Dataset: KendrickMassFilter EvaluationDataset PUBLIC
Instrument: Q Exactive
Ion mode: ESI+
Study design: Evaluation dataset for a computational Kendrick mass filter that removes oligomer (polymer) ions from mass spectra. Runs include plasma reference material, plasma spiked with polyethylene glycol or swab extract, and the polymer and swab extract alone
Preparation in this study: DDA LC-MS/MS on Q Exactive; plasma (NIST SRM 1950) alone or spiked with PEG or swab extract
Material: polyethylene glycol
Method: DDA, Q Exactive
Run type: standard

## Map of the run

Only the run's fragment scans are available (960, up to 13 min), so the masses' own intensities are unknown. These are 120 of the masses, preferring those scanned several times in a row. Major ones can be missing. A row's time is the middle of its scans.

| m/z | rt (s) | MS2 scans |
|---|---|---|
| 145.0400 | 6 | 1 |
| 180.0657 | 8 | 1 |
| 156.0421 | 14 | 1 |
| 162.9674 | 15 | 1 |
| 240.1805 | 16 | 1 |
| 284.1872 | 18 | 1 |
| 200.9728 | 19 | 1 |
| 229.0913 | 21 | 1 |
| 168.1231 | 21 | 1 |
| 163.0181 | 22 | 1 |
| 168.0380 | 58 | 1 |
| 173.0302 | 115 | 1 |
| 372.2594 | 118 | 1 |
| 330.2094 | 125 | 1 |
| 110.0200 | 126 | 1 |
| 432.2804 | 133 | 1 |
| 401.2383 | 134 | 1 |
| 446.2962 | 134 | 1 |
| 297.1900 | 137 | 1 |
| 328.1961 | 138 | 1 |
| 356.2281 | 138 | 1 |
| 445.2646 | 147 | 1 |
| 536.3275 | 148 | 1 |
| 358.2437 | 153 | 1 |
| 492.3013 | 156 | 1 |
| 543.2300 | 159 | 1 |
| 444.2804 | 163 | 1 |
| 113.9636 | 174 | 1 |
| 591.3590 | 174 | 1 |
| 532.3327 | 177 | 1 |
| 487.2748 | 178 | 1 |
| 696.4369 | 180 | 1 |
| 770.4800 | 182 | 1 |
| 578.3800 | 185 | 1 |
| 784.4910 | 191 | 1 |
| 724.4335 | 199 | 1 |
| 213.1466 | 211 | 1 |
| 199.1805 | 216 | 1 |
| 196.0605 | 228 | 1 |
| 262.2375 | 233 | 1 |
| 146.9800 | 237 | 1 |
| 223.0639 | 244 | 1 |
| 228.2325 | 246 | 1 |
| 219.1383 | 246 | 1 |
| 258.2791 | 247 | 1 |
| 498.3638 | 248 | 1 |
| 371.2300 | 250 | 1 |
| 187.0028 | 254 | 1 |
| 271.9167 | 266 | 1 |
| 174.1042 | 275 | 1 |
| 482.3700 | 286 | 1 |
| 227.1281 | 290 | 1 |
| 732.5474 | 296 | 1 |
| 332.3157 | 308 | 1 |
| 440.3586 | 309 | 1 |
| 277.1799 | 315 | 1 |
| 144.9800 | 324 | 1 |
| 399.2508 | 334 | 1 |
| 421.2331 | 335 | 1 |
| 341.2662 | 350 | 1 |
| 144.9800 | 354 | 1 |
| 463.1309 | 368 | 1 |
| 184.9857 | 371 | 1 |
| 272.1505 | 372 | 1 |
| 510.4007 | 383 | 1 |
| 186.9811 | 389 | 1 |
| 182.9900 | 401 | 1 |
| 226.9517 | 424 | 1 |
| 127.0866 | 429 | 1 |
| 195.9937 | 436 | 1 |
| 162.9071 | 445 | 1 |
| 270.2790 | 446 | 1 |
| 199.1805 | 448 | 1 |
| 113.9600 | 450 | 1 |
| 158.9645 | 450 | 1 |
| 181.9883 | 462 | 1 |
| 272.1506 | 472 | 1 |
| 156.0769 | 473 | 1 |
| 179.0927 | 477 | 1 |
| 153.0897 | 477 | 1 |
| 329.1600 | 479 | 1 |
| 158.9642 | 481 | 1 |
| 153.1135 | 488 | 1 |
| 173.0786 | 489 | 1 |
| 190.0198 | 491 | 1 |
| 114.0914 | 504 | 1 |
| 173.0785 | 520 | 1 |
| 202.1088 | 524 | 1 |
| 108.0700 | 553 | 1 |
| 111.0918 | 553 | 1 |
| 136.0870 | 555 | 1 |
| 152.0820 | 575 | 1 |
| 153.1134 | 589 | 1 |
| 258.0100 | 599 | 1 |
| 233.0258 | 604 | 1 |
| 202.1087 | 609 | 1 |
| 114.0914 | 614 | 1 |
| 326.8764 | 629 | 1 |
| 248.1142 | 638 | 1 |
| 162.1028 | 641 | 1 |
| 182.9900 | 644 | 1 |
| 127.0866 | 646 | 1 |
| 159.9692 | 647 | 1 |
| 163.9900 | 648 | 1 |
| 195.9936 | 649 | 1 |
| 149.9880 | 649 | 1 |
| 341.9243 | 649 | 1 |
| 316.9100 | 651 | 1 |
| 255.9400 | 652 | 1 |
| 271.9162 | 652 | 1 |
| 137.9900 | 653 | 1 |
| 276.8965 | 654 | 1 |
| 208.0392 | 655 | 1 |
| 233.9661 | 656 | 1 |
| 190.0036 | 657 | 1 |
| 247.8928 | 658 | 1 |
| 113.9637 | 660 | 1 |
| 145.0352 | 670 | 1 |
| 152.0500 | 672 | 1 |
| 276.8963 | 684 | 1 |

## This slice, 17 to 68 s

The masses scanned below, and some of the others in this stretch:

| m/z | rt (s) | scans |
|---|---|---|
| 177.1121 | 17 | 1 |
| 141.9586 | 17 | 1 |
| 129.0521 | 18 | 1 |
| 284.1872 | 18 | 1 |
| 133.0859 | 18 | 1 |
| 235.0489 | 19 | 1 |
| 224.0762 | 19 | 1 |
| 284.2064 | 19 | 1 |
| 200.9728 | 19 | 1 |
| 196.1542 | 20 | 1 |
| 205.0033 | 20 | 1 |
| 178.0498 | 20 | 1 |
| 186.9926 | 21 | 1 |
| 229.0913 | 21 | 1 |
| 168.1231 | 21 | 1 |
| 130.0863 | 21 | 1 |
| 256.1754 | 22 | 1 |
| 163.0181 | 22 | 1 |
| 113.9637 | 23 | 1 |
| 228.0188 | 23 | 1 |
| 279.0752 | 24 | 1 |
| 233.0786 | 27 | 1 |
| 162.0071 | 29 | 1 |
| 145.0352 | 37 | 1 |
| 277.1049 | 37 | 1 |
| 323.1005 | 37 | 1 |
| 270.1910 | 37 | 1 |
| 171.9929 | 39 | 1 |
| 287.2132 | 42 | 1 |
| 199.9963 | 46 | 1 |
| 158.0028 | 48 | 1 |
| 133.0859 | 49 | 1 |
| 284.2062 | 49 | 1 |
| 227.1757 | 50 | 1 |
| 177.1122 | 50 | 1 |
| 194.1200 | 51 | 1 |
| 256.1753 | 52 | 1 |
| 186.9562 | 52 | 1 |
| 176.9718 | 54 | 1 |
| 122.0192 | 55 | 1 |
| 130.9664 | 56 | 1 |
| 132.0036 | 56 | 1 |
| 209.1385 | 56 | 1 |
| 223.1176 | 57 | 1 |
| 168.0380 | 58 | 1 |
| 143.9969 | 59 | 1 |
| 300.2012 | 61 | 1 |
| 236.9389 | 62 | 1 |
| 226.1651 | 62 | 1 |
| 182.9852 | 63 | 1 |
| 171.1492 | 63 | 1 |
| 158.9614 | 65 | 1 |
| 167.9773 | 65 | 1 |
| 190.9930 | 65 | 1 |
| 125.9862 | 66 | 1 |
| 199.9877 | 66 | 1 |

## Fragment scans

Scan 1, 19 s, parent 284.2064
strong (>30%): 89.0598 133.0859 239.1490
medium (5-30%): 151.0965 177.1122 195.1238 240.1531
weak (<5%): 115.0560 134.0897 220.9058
Likely formula C12H26O6 ([M+NH4]+, ion C12H30NO6+). Class: Organooxygen compounds.
Assigned peaks: 89.0598 C4H9O2+; 133.0859 C6H13O3+; 151.0965 C6H15O4+ (loss of C6H15NO2); 195.1238 C8H19O5+ (loss of C4H11NO); 239.1490 C10H23O6+ (loss of C2H7N)
Possible structures for C12H26O6 [M+NH4]+ (probability): 3,6,9,12,15-Pentaoxaheptadecan-1-ol, CCOCCOCCOCCOCCOCCO 0.34; something else 0.66

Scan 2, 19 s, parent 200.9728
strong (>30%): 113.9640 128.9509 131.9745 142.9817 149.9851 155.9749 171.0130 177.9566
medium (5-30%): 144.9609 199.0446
No formula scored well. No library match.

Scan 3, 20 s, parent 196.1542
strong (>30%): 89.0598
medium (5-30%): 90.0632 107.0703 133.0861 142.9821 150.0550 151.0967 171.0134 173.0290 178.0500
Tentatively 2-[2-(2-Ethoxyethoxy)ethoxy]ethanol, CCOCCOCCOCCO or a related isomer (C8H18O4, [M+NH4]+).
Assigned peaks: 89.0598 C4H9O2+; 107.0703 C4H11O3+ (loss of C4H11NO); 133.0861 C6H13O3+; 151.0967 C6H15O4+ (loss of C2H7N)
Possible structures for C8H18O4 [M+NH4]+ (probability): 2-[2-(2-Ethoxyethoxy)ethoxy]ethanol, CCOCCOCCOCCO 0.47; something else 0.53

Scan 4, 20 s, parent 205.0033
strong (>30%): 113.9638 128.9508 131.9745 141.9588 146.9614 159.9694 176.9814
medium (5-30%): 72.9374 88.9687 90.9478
Likely inorganic or metal-containing ion.

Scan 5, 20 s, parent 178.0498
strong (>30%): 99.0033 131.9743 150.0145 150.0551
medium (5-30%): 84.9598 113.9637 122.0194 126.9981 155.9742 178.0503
Best ion formula, uncertain: C9H8NO3+. Some main peaks are unassigned, so the spectrum may be mixed.

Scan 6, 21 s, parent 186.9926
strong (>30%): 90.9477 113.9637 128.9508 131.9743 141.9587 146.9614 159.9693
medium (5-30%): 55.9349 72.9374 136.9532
Likely inorganic or metal-containing ion.

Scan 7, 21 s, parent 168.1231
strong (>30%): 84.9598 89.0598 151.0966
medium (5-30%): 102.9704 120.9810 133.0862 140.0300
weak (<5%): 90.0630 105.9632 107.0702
Likely Triethylene glycol, OCCOCCOCCO (C6H14O4, [M+NH4]+). Class: Organooxygen compounds.
Assigned peaks: 89.0598 C4H9O2+ (piece *CCOCCO); 107.0702 C4H11O3+ (piece *OCCOCCO); 133.0862 C6H13O3+ (loss of H2O + NH3); 151.0966 C6H15O4+ (loss of NH3)
Possible structures for C6H14O4 [M+NH4]+ (probability): Triethylene glycol, OCCOCCOCCO 0.81; something else 0.19

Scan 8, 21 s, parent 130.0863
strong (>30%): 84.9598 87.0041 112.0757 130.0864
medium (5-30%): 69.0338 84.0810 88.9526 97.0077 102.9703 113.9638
Likely formula C6H11NO2 ([M+H]+, ion C6H12NO2+).

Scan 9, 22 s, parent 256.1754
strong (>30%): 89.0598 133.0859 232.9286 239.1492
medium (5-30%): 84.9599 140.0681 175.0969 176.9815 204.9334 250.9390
Likely pentaethylene glycol, OCCOCCOCCOCCOCCO (C10H22O6, [M+NH4]+).
Assigned peaks: 89.0598 C4H9O2+ (piece *CCOCCO); 133.0859 C6H13O3+ (piece *CCOCCOCCO); 175.0969 C8H15O4+; 239.1492 C10H23O6+ (loss of NH3)
Possible structures for C10H22O6 [M+NH4]+ (probability): pentaethylene glycol, OCCOCCOCCOCCOCCO 0.81; something else 0.19

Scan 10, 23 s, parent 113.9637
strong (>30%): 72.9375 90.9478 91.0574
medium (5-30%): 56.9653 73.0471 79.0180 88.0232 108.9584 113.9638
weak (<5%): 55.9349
Likely iron adduct ion: FeC2H4NO+.

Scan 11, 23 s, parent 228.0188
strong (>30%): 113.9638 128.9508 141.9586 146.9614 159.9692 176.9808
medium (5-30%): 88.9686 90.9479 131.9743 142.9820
Likely inorganic or metal-containing ion.

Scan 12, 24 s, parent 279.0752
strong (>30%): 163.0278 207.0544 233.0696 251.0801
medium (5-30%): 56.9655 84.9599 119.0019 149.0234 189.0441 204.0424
Likely metal adduct ion.

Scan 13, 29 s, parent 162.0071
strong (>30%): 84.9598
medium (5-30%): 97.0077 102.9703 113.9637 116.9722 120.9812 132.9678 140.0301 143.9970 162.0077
Likely inorganic or metal-containing ion.

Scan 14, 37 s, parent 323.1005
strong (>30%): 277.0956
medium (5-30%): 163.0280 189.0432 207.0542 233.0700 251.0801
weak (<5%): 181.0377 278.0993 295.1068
Likely metal adduct ion.

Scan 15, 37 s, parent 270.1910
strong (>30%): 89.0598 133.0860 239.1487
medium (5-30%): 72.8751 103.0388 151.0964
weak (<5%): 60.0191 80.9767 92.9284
Tentatively 2,5,8,11,14-Pentaoxahexadecan-16-ol, COCCOCCOCCOCCOCCO (C11H24O6, [M+NH4]+). Class: Organooxygen compounds.
Assigned peaks: 89.0598 C4H9O2+; 103.0388 C4H7O3+; 133.0860 C6H13O3+; 151.0964 C6H15O4+ (loss of C5H13NO2); 239.1487 C10H23O6+ (loss of CH5N)
Possible structures for C11H24O6 [M+NH4]+ (probability): 2,5,8,11,14-Pentaoxahexadecan-16-ol, COCCOCCOCCOCCOCCO 0.60; something else 0.40

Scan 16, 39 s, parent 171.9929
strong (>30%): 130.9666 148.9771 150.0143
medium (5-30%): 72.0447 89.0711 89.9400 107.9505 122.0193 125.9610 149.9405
Likely inorganic or metal-containing ion.

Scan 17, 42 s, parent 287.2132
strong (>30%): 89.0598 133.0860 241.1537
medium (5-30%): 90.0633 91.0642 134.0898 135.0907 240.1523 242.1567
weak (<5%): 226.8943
No formula scored well. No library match.

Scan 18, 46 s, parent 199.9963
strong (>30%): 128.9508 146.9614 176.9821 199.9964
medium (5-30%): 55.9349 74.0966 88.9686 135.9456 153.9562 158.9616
Likely inorganic or metal-containing ion.

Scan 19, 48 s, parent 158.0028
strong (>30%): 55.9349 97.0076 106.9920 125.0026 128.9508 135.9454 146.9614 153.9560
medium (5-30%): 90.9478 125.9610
Likely inorganic or metal-containing ion.

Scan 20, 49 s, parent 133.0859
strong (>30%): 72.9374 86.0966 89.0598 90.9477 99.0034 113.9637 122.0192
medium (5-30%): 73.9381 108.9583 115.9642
Low-mass fragments fit 89.0598 C4H9O2+. Commonly read as 89.0598 (polyethylene glycol unit), though other structures fit. No formula scored well. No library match.

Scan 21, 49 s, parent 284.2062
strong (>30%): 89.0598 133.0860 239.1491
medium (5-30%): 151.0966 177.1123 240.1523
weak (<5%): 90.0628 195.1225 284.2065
Likely formula C12H26O6 ([M+NH4]+, ion C12H30NO6+).
Assigned peaks: 89.0598 C4H9O2+; 133.0860 C6H13O3+; 151.0966 C6H15O4+ (loss of C6H15NO2); 195.1225 C8H19O5+ (loss of C4H11NO); 239.1491 C10H23O6+ (loss of C2H7N); 284.2065 precursor
Possible structures for C12H26O6 [M+NH4]+ (probability): 3,6,9,12,15-Pentaoxaheptadecan-1-ol, CCOCCOCCOCCOCCOCCO 0.40; something else 0.60

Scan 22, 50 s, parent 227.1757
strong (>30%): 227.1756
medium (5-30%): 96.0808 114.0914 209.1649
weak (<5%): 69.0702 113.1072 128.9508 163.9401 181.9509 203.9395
Ion formula C12H23N2O2+; adduct and structure open.
Assigned peaks: 69.0702 C5H9+ (loss of C7H14N2O2); 96.0808 C6H10N+ (loss of C6H13NO2); 113.1072 C6H13N2+ (loss of C6H10O2); 114.0914 C6H12NO+ (loss of C6H11NO); 209.1649 C12H21N2O+ (loss of H2O); 227.1756 precursor

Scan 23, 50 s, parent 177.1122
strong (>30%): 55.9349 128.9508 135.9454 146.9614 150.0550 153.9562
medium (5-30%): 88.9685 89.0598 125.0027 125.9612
Likely inorganic or metal-containing ion.

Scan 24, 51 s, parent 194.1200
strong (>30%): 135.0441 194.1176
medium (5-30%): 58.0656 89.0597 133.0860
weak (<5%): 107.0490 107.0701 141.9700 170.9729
Likely formula C11H15NO2 ([M+H]+, ion C11H16NO2+).
Assigned peaks: 58.0656 C3H8N+ (loss of C8H8O2); 107.0490 C7H7O+ (loss of C4H9NO); 135.0441 C8H7O2+ (loss of C3H9N); 194.1176 precursor
Possible structures for C11H15NO2 [M+H]+ (probability): Butyl 4-aminobenzoate, CCCCOC(=O)c1ccc(N)cc1 0.20; pentyl pyridine-4-carboxylate, CCCCCOC(=O)c1ccncc1 0.04; something else 0.76

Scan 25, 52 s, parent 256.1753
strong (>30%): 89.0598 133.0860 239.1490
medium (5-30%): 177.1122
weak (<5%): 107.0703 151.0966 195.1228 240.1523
C10H22O6, seen as [M+NH4]+; assigned to pentaethylene glycol, OCCOCCOCCOCCOCCO.
Assigned peaks: 89.0598 C4H9O2+ (piece *CCOCCO); 133.0860 C6H13O3+ (piece *CCOCCOCCO); 151.0966 C6H15O4+ (piece *OCCOCCOCCO); 177.1122 C8H17O4+ (piece *CCOCCOCCOCCO); 239.1490 C10H23O6+ (loss of NH3)
Possible structures for C10H22O6 [M+NH4]+ (probability): pentaethylene glycol, OCCOCCOCCOCCOCCO 0.91; something else 0.09

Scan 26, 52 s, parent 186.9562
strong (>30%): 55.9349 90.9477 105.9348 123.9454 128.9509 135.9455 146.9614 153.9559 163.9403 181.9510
Likely inorganic or metal-containing ion.

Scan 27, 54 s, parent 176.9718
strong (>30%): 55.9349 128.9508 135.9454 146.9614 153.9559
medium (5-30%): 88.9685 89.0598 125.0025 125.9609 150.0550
Likely inorganic or metal-containing ion.

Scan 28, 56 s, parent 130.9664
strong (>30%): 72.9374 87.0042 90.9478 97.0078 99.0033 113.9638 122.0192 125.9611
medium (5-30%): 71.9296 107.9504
Likely iron adduct ion: FeC2H5NO2+.

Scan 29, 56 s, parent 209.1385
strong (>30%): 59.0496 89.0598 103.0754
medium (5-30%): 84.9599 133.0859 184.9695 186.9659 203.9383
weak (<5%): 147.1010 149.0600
Likely COCCOCCOCCOCCO (C9H20O5, [M+H]+).
Assigned peaks: 59.0496 C3H7O+ (loss of C6H14O4); 89.0598 C4H9O2+ (loss of C5H12O3); 103.0754 C5H11O2+ (piece *CCOCCOC); 133.0859 C6H13O3+ (loss of C3H8O2)
Possible structures for C9H20O5 [M+H]+ (probability): COCCOCCOCCOCCO 0.82; something else 0.18

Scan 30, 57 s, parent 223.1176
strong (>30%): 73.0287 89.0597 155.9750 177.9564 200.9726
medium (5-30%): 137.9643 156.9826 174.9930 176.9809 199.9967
Likely 2-[2-[2-(2-hydroxyethoxy)ethoxy]ethoxy]ethyl formate, O=COCCOCCOCCOCCO (C9H18O6, [M+H]+). Some main peaks are unassigned, so the spectrum may be mixed.

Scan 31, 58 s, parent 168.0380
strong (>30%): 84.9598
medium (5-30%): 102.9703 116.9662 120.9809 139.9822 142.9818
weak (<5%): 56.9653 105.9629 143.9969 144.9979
Likely inorganic or metal-containing ion.

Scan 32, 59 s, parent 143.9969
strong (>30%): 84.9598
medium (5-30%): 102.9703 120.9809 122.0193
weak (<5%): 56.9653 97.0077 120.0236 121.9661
Likely inorganic or metal-containing ion.

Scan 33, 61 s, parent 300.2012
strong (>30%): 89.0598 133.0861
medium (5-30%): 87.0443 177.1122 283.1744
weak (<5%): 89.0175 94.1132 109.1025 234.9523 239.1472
[M+NH4]+ of C12H26O7: Hexaethylene glycol, OCCOCCOCCOCCOCCOCCO, or an isomer much like it. Class: Organooxygen compounds.
Assigned peaks: 87.0443 C4H7O2+; 89.0598 C4H9O2+; 133.0861 C6H13O3+; 283.1744 C12H27O7+ (loss of NH3)
Possible structures for C12H26O7 [M+NH4]+ (probability): Hexaethylene glycol, OCCOCCOCCOCCOCCOCCO 0.47; something else 0.53

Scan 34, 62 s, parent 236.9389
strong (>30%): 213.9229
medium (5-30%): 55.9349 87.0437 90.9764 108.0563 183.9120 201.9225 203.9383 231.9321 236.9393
Likely inorganic or metal-containing ion.

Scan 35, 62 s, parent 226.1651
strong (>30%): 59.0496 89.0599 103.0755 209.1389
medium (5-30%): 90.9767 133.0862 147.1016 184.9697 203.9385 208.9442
Likely COCCOCCOCCOCCO (C9H20O5, [M+NH4]+).
Assigned peaks: 59.0496 C3H7O+; 89.0599 C4H9O2+; 103.0755 C5H11O2+ (piece *CCOCCOC); 133.0862 C6H13O3+; 147.1016 C7H15O3+ (piece *CCOCCOCCOC); 209.1389 C9H21O5+ (loss of NH3)
Possible structures for C9H20O5 [M+NH4]+ (probability): COCCOCCOCCOCCO 0.77; something else 0.23

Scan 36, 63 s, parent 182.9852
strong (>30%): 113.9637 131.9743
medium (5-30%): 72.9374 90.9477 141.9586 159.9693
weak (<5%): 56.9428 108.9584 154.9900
Likely inorganic or metal-containing ion.

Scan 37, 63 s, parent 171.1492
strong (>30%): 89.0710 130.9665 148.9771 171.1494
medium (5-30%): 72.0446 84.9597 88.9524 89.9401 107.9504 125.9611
Best ion formula, uncertain: C9H19N2O+. Some main peaks are unassigned, so the spectrum may be mixed.

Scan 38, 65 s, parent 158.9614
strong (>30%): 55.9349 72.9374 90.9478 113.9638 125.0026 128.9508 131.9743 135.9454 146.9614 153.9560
Likely salt cluster ion.

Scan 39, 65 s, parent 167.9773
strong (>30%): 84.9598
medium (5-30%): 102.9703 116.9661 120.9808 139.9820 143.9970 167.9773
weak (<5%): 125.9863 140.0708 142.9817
Likely inorganic or metal-containing ion.

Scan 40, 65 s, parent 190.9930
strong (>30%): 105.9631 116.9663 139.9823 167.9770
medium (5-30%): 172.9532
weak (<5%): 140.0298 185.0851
Likely inorganic or metal-containing ion.

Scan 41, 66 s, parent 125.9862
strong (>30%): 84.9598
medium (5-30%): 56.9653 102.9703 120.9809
Likely calcium adduct ion: CaC3H4NO2+.

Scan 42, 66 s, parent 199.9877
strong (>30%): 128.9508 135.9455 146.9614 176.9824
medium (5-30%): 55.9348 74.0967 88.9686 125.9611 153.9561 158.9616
Likely inorganic or metal-containing ion.

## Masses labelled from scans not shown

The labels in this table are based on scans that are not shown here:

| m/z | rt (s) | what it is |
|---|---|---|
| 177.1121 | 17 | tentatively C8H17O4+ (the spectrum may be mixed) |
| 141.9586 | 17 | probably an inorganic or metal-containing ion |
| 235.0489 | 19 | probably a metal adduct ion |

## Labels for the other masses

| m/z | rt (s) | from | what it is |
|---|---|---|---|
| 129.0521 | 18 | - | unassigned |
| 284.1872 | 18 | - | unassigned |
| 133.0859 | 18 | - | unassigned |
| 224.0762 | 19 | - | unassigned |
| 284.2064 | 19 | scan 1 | probably C12H26O6 [M+NH4]+ |
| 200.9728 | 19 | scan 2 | unassigned |
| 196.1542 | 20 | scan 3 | tentatively 2-[2-(2-Ethoxyethoxy)ethoxy]ethanol or an isomer, C8H18O4 [M+NH4]+, usually a lab contaminant |
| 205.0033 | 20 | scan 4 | probably an inorganic or metal-containing ion |
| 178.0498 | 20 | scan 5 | tentatively C9H8NO3+ (the spectrum may be mixed) |
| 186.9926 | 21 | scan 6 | probably an inorganic or metal-containing ion |
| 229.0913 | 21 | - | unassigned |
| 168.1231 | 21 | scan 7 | likely Triethylene glycol, C6H14O4 [M+NH4]+, usually a lab contaminant |
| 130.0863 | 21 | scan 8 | probably C6H11NO2 [M+H]+ |
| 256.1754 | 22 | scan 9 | likely pentaethylene glycol, C10H22O6 [M+NH4]+, usually a lab contaminant |
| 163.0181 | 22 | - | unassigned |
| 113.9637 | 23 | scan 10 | probably an iron adduct ion |
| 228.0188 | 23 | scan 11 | probably an inorganic or metal-containing ion |
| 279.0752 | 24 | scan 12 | probably a metal adduct ion |
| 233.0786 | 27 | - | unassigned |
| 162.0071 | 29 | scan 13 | probably an inorganic or metal-containing ion |
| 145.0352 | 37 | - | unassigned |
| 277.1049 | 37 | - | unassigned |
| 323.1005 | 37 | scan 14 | probably a metal adduct ion |
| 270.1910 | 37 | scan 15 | tentatively 2,5,8,11,14-Pentaoxahexadecan-16-ol, C11H24O6 [M+NH4]+, usually a lab contaminant |
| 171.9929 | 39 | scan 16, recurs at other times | probably an inorganic or metal-containing ion (perhaps background, or a peak's tail) |
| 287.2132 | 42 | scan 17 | unassigned |
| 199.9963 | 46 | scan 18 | probably an inorganic or metal-containing ion |
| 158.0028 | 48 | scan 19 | probably an inorganic or metal-containing ion |
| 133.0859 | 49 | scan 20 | unassigned |
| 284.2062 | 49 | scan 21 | probably C12H26O6 [M+NH4]+ |
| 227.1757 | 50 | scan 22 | C12H23N2O2+ |
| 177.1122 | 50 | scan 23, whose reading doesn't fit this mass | unassigned |
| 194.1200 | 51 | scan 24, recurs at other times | probably C11H15NO2 [M+H]+ (perhaps background, or a peak's tail) |
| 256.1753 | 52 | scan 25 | pentaethylene glycol, C10H22O6 [M+NH4]+, usually a lab contaminant |
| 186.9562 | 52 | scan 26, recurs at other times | probably an inorganic or metal-containing ion (perhaps background, or a peak's tail) |
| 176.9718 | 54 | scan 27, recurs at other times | probably an inorganic or metal-containing ion (perhaps background, or a peak's tail) |
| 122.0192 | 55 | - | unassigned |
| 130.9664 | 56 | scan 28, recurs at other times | probably an iron adduct ion (perhaps background, or a peak's tail) |
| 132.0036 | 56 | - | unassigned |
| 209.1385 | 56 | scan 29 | likely COCCOCCOCCOCCO, C9H20O5 [M+H]+, usually a lab contaminant |
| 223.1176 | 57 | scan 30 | likely 2-[2-[2-(2-hydroxyethoxy)ethoxy]ethoxy]ethyl formate, C9H18O6 [M+H]+ (the spectrum may be mixed), usually a lab contaminant |
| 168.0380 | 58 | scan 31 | probably an inorganic or metal-containing ion |
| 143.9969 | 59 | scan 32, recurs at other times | probably an inorganic or metal-containing ion (perhaps background, or a peak's tail) |
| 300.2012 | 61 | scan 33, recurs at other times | Hexaethylene glycol or an isomer, C12H26O7 [M+NH4]+, usually a lab contaminant (perhaps background, or a peak's tail) |
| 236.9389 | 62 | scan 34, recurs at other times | probably an inorganic or metal-containing ion (perhaps background, or a peak's tail) |
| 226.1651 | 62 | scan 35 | likely COCCOCCOCCOCCO, C9H20O5 [M+NH4]+, usually a lab contaminant |
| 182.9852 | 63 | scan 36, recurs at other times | probably an inorganic or metal-containing ion (perhaps background, or a peak's tail) |
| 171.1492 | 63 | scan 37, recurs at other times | tentatively C9H19N2O+ (the spectrum may be mixed) (perhaps background, or a peak's tail) |
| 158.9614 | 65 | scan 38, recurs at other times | probably a salt cluster ion (perhaps background, or a peak's tail) |
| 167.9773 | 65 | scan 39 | probably an inorganic or metal-containing ion |
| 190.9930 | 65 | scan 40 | probably an inorganic or metal-containing ion |
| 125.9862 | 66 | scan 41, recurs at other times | probably a calcium adduct ion (perhaps background, or a peak's tail) |
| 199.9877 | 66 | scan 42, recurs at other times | probably an inorganic or metal-containing ion (perhaps background, or a peak's tail) |